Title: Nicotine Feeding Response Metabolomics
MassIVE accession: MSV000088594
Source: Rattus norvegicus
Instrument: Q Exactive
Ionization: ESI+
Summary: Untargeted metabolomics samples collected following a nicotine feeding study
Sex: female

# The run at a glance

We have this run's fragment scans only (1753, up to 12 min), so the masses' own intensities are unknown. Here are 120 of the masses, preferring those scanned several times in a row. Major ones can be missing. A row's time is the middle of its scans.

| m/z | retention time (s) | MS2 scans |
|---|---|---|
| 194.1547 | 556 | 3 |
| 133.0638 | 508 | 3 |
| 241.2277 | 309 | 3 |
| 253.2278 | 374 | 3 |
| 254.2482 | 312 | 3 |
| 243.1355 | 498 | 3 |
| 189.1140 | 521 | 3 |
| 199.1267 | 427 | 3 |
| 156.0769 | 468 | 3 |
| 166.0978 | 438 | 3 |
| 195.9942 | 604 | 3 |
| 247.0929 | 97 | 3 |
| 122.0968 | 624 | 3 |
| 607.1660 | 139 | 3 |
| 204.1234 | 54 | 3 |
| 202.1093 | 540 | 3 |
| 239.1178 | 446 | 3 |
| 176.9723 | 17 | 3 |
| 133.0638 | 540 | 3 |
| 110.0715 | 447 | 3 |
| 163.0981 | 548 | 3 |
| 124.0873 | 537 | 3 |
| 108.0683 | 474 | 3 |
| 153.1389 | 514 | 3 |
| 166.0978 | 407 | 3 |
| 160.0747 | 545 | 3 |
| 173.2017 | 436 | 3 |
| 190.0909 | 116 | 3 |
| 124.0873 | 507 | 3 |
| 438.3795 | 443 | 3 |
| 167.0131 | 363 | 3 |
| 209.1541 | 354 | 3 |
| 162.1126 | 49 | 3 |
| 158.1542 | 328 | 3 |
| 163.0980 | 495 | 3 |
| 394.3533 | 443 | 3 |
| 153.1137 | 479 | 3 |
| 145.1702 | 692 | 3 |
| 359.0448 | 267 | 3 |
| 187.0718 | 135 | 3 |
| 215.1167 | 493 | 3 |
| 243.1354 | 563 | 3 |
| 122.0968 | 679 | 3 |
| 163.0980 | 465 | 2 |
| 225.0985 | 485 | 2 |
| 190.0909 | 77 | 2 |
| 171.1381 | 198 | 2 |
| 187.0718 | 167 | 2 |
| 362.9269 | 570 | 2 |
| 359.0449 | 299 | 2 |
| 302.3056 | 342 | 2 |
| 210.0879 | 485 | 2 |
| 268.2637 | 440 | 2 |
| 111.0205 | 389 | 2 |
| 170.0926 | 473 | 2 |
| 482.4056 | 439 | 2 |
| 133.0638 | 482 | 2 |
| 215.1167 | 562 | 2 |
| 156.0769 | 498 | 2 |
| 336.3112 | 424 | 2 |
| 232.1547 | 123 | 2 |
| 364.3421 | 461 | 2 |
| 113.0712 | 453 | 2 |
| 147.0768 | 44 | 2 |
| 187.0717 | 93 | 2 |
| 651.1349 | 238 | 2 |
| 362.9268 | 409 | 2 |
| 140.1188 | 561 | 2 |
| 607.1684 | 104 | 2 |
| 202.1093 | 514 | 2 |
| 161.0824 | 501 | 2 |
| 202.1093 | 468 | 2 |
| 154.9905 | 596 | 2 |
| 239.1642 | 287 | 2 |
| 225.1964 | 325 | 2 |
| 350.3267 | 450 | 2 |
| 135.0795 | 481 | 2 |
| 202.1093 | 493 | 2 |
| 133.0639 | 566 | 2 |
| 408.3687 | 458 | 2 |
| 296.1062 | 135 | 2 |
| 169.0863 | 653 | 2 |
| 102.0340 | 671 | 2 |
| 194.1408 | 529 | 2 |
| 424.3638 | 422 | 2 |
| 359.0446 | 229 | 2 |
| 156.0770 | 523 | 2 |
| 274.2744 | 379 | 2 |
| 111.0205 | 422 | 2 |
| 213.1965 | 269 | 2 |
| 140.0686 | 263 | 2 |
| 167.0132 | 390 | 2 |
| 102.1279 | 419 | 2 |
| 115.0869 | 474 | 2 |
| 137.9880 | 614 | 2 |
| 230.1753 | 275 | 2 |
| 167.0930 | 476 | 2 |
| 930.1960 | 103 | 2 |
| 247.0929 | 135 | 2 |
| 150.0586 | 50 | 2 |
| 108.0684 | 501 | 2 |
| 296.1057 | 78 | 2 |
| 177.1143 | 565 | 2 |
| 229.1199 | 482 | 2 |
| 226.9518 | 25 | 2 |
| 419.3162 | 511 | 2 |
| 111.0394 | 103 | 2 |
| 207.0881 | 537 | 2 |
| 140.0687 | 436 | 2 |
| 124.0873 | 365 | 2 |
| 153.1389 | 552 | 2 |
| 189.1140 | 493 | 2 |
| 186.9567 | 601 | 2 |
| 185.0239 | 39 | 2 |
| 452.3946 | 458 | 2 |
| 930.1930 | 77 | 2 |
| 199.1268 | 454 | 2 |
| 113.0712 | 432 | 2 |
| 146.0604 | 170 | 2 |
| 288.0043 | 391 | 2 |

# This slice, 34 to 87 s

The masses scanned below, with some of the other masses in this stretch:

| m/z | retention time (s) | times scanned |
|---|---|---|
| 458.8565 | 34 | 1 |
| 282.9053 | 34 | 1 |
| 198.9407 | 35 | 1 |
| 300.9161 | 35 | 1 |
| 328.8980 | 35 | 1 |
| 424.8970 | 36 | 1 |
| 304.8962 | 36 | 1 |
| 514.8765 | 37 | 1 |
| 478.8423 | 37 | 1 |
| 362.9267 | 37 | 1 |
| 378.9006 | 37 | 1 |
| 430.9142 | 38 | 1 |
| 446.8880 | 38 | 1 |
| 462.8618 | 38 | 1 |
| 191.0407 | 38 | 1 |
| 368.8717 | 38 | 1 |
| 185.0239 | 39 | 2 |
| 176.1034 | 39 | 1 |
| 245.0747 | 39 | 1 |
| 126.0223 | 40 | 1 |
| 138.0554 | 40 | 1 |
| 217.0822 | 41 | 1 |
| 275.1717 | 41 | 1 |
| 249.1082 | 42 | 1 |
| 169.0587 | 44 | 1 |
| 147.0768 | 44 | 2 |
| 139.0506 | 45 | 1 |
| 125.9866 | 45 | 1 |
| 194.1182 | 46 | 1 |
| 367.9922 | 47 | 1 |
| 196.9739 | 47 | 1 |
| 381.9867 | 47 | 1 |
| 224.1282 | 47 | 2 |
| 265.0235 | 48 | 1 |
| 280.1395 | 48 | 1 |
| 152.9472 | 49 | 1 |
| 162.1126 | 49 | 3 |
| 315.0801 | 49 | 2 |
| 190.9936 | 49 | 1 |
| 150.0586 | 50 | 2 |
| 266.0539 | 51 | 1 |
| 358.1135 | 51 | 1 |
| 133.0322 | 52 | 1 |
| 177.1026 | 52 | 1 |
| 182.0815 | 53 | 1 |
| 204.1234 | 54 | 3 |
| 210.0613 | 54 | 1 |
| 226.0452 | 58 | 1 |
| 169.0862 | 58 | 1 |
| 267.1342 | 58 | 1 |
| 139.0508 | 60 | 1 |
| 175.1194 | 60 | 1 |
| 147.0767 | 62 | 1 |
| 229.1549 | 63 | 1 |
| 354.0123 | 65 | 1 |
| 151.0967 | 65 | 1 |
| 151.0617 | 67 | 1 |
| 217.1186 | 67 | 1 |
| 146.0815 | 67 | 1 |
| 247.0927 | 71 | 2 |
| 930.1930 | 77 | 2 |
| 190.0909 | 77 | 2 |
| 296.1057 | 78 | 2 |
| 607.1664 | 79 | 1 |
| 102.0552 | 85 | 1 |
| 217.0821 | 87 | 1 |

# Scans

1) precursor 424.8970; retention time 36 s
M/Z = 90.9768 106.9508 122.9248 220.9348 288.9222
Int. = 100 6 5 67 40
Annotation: Likely inorganic or metal-containing ion. A better scan would help confirm this.

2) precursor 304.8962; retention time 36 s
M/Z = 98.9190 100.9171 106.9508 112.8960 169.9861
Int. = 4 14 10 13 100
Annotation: Likely inorganic or metal-containing ion.

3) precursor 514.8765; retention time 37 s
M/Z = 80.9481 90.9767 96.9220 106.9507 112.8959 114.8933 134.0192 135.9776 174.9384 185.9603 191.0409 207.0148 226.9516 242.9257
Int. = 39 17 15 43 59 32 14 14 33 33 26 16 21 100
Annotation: Likely inorganic or metal-containing ion.

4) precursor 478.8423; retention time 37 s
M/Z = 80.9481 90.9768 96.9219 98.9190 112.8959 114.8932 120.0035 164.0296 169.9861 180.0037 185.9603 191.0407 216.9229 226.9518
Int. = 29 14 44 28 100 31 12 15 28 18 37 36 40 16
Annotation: Likely inorganic or metal-containing ion.

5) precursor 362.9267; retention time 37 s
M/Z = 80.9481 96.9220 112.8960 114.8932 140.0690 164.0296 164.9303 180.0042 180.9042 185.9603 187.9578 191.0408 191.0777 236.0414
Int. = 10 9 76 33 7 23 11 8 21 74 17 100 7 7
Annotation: Likely salt cluster ion.

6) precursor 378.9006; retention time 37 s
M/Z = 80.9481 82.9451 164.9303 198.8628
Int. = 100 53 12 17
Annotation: Likely inorganic or metal-containing ion.

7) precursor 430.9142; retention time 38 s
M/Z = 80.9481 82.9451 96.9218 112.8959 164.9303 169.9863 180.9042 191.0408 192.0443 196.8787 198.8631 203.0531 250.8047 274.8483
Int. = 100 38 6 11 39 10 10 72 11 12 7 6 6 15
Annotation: Likely salt cluster ion.

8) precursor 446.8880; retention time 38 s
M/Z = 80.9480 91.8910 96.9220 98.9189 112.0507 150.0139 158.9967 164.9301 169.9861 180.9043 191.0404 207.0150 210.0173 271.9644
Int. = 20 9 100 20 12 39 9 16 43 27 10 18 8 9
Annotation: Likely inorganic or metal-containing ion.

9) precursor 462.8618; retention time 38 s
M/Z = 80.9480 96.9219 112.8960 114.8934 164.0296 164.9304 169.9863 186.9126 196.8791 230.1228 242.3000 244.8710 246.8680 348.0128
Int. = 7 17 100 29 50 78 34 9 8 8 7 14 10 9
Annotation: Likely inorganic or metal-containing ion.

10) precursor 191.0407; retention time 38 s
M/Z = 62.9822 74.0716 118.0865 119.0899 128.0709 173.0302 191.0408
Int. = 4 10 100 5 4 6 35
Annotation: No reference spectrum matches. Formula: undetermined.

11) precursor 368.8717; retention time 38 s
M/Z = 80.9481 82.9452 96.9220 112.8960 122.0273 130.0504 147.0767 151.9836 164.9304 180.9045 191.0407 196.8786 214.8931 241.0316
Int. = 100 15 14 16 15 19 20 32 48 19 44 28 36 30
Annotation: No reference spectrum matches. Formula: undetermined. Small ions: 147.0767 C5H11N2O3+, 130.0504 C5H8NO3+.

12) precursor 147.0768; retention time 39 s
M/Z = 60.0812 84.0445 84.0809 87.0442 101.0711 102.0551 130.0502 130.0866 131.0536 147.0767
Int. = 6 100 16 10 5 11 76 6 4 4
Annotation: Neutral formula C5H10N2O3 ([M+H]+); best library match Glutamine, SMILES N=C(O)CCC(N)C(=O)O. Regioisomers cannot be ruled out by MS2.
Peaks: 84.0445 = C4H6NO+ (loss of CH5NO2); 101.0711 = C4H9N2O+ (loss of CH2O2); 102.0551 = C4H8NO2+ (loss of CH3NO); 130.0502 = C5H8NO3+ (loss of NH3); 147.0767 = C5H11N2O3+ (precursor)

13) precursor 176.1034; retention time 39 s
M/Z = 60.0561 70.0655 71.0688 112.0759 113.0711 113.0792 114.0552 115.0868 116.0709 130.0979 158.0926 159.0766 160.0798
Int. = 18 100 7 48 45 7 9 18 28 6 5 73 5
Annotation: [M+H]+ of C6H13N3O3, probably Citrulline, NC(=O)NCCCC(N)C(=O)O.
Peaks: 70.0655 = C4H8N+; 113.0711 = C5H9N2O+ (loss of CH5NO2); 114.0552 = C5H8NO2+ (loss of CH6N2O); 115.0868 = C5H11N2O+ (loss of CH3NO2); 116.0709 = C5H10NO2+ (piece *CCCC(N)C(=O)O); 130.0979 = C5H12N3O+ (loss of CH2O2); 158.0926 = C6H12N3O2+ (loss of H2O); 159.0766 = C6H11N2O3+ (loss of NH3)
Possible structures for C6H13N3O3 [M+H]+ (probability): Citrulline, NC(=O)NCCCC(N)C(=O)O: 0.86; something else: 0.14

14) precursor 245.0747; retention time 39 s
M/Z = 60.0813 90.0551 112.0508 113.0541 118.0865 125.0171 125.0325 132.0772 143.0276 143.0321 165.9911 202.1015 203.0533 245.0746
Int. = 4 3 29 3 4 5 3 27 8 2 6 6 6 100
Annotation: Composition C7H14N2NaO6+; not identified further. This ion alone may not settle the call.

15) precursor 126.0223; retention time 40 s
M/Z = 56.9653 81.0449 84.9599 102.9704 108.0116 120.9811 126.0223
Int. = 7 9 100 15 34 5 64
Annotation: Composition C2H8NO3S+; not identified further. Much of the strong signal is not assigned to this ion.

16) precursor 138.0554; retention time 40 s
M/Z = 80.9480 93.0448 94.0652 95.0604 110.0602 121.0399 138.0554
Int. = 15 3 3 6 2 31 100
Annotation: Tentative composition C7H8NO2+.

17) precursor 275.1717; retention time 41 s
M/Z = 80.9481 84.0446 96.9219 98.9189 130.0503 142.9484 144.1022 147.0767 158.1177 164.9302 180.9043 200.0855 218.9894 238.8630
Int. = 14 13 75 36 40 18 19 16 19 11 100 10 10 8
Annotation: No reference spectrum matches. Formula: undetermined. Small ions: 158.1177 C8H16NO2+, 147.0767 C5H11N2O3+, 144.1022 C7H14NO2+, 130.0503 C5H8NO3+, 84.0446 C4H6NO+.

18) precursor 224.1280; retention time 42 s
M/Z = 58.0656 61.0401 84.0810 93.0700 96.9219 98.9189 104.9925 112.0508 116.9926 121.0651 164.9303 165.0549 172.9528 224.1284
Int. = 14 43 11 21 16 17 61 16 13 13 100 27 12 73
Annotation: Composition C12H18NO3+; not identified further. A better scan would help confirm this. Much of the strong signal is not assigned to this ion.

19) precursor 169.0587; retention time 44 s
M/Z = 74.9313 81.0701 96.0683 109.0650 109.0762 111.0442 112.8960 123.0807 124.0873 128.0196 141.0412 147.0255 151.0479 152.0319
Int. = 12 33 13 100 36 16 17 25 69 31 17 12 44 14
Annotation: Elutes with scan 12, and together they fit one molecule, C5H10N2O3, as [M+H]+ there and [M+Na]+ here. That would make the ion C5H10N2NaO3+.

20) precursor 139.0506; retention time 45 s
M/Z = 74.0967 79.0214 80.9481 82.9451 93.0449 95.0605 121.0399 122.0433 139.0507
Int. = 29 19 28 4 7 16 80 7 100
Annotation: [M+H]+ of C6H6N2O2, probably Urocanic acid, O=C(O)C=Cc1cnc[nH]1.
Peaks: 93.0449 = C5H5N2+ (loss of CH2O2); 95.0605 = C5H7N2+ (loss of CO2); 121.0399 = C6H5N2O+ (loss of H2O); 139.0507 = C6H7N2O2+ (precursor)
Possible structures for C6H6N2O2 [M+H]+ (probability): Urocanic acid, O=C(O)C=Cc1cnc[nH]1: 0.84; something else: 0.16

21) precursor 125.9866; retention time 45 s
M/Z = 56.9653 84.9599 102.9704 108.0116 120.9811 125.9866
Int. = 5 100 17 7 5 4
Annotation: Probably not a sample metabolite as such: calcium adduct ion, CaC3H4NO2+.

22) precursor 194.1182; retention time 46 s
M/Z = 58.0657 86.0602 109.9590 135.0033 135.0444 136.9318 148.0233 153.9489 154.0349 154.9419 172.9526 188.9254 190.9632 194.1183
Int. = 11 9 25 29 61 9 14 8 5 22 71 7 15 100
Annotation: Composition C11H16NO2+; not identified further. A better scan would help confirm this.

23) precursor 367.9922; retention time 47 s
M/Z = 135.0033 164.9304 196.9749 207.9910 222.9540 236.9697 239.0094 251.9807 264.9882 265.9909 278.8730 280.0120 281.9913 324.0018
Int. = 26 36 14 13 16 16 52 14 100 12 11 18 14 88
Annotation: Likely metal adduct ion.

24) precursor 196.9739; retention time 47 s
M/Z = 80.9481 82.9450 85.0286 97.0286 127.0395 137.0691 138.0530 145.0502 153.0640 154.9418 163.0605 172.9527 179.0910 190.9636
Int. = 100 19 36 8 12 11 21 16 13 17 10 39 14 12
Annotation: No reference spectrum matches. Formula: undetermined.

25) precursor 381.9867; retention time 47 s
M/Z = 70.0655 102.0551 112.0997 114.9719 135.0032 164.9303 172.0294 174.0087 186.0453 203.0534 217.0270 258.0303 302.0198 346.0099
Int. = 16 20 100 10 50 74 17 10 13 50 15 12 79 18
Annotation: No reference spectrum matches. Formula: undetermined. Precursor loses HCl to 346.0099, HPO3 to 302.0198. Small ions: 102.0551 C4H8NO2+, 70.0655 C4H8N+.

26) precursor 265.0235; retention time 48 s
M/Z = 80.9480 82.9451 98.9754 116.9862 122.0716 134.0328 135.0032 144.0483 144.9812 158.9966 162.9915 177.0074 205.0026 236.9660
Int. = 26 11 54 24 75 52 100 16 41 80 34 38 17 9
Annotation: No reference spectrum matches. Formula: undetermined. Precursor loses C2H4O2 to 205.0026.

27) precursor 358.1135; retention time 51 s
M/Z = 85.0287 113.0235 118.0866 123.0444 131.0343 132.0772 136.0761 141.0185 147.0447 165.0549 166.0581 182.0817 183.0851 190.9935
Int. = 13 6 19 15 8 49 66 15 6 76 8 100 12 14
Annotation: C15H20NO9+; most likely C15H19NO9 as [M+H]+. No structure assigned.
Peaks: 85.0287 = C4H5O2+; 113.0235 = C5H5O3+; 118.0866 = C5H12NO2+; 123.0444 = C7H7O2+; 131.0343 = C5H7O4+; 136.0761 = C8H10NO+; 141.0185 = C6H5O4+; 147.0447 = C9H7O2+; 165.0549 = C9H9O3+; 182.0817 = C9H12NO3+
Possible structures for C15H19NO9 [M+H]+ (probability): NC(Cc1ccc(OC2OC(C(=O)O)C(O)C(O)C2O)cc1)C(=O)O (in silico): 0.07; O=C(O)C(Cc1ccc(O)cc1)NC1OC(C(=O)O)C(O)C(O)C1O (in silico): 0.06; something else: 0.87

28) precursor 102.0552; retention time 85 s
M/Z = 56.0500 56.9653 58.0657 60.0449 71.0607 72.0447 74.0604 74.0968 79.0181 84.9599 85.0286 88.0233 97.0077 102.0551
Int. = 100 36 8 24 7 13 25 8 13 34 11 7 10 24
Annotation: Composition C4H8NO2+; not identified further. May be an in-source fragment.
Peaks: 56.0500 = C3H6N+ (loss of CH2O2); 58.0657 = C3H8N+ (loss of CO2); 60.0449 = C2H6NO+ (loss of C2H2O); 72.0447 = C3H6NO+ (loss of CH2O); 74.0604 = C3H8NO+ (loss of CO); 85.0286 = C4H5O2+ (loss of NH3); 102.0551 = C4H8NO2+ (precursor)

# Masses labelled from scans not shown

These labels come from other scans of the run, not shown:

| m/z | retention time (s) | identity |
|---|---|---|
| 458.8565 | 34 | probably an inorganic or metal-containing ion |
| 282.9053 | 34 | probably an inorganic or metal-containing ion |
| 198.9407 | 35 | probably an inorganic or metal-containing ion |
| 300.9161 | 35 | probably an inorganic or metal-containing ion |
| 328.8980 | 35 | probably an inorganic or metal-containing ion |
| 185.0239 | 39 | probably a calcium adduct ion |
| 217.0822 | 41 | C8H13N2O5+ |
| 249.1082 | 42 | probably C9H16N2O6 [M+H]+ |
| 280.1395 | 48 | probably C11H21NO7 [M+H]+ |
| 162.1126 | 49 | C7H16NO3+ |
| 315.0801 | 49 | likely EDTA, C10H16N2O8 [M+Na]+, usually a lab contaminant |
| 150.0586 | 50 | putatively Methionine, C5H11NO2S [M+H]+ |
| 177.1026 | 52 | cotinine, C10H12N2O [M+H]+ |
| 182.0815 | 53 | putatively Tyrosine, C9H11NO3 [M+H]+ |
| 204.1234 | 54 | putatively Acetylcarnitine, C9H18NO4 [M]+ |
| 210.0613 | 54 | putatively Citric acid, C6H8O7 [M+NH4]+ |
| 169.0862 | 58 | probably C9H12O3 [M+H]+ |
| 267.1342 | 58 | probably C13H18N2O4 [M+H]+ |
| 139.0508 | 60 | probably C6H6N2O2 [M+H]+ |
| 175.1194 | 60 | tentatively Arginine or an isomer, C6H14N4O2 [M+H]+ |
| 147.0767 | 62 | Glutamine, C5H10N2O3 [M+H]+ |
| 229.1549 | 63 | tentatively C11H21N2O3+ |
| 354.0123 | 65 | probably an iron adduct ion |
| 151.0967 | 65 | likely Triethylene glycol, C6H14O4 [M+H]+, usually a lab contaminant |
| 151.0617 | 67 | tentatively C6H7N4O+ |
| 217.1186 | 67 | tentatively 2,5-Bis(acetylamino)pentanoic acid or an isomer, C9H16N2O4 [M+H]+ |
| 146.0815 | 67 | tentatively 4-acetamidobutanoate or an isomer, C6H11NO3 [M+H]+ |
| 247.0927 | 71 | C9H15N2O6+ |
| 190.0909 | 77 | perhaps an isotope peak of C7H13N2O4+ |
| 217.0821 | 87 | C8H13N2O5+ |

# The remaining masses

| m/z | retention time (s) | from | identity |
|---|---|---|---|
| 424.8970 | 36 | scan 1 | probably an inorganic or metal-containing ion |
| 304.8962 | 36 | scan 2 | probably an inorganic or metal-containing ion |
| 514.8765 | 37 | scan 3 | probably an inorganic or metal-containing ion |
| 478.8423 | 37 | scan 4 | probably an inorganic or metal-containing ion |
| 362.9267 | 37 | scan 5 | probably a salt cluster ion |
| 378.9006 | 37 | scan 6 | probably an inorganic or metal-containing ion |
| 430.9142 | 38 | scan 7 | probably a salt cluster ion |
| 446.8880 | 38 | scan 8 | probably an inorganic or metal-containing ion |
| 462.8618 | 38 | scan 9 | probably an inorganic or metal-containing ion |
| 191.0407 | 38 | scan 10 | unknown |
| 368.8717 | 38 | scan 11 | unknown |
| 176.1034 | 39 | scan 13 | likely Citrulline, C6H13N3O3 [M+H]+ |
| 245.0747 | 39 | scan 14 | probably C7H14N2NaO6+ |
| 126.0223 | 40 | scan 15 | probably C2H8NO3S+ (the spectrum may be mixed) |
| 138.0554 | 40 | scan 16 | tentatively C7H8NO2+ |
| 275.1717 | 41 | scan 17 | unknown |
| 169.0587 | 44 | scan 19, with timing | probably [M+Na]+ of the molecule that gives 147.0768 (putatively Glutamine) |
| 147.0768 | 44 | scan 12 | putatively Glutamine, C5H10N2O3 [M+H]+ |
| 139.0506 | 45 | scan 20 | likely Urocanic acid, C6H6N2O2 [M+H]+ |
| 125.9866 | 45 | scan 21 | probably a calcium adduct ion |
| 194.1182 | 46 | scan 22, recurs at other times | probably C11H16NO2+ (perhaps background, or a peak's tail) |
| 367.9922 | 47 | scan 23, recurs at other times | probably a metal adduct ion (perhaps background, or a peak's tail) |
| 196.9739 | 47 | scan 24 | unknown |
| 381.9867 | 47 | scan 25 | unknown |
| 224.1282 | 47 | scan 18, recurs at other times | probably C12H18NO3+ (the spectrum may be mixed) (perhaps background, or a peak's tail) |
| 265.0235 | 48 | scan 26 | unknown |
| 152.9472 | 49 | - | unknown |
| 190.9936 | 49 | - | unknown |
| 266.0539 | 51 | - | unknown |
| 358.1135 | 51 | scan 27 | probably C15H19NO9 [M+H]+ |
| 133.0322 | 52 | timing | probably [M+H-NH3]+ of the molecule that gives 150.0586 (putatively Methionine) |
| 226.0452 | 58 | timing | probably [M+2Na-H]+ of the molecule that gives 182.0815 (putatively Tyrosine) |
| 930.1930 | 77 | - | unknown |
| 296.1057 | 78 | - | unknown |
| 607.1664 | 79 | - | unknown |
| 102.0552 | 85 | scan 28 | C4H8NO2+ |

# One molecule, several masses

- At 44 s, 2 masses probably come from one molecule, putatively Glutamine (C5H10N2O3): 147.0768 [M+H]+ and 169.0587 [M+Na]+.
- At 50 s, 2 masses probably come from one molecule, putatively Methionine (C5H11NO2S): 150.0586 [M+H]+ and 133.0322 [M+H-NH3]+.
- At 53 s, 2 masses probably come from one molecule, putatively Tyrosine (C9H11NO3): 182.0815 [M+H]+ and 226.0452 [M+2Na-H]+.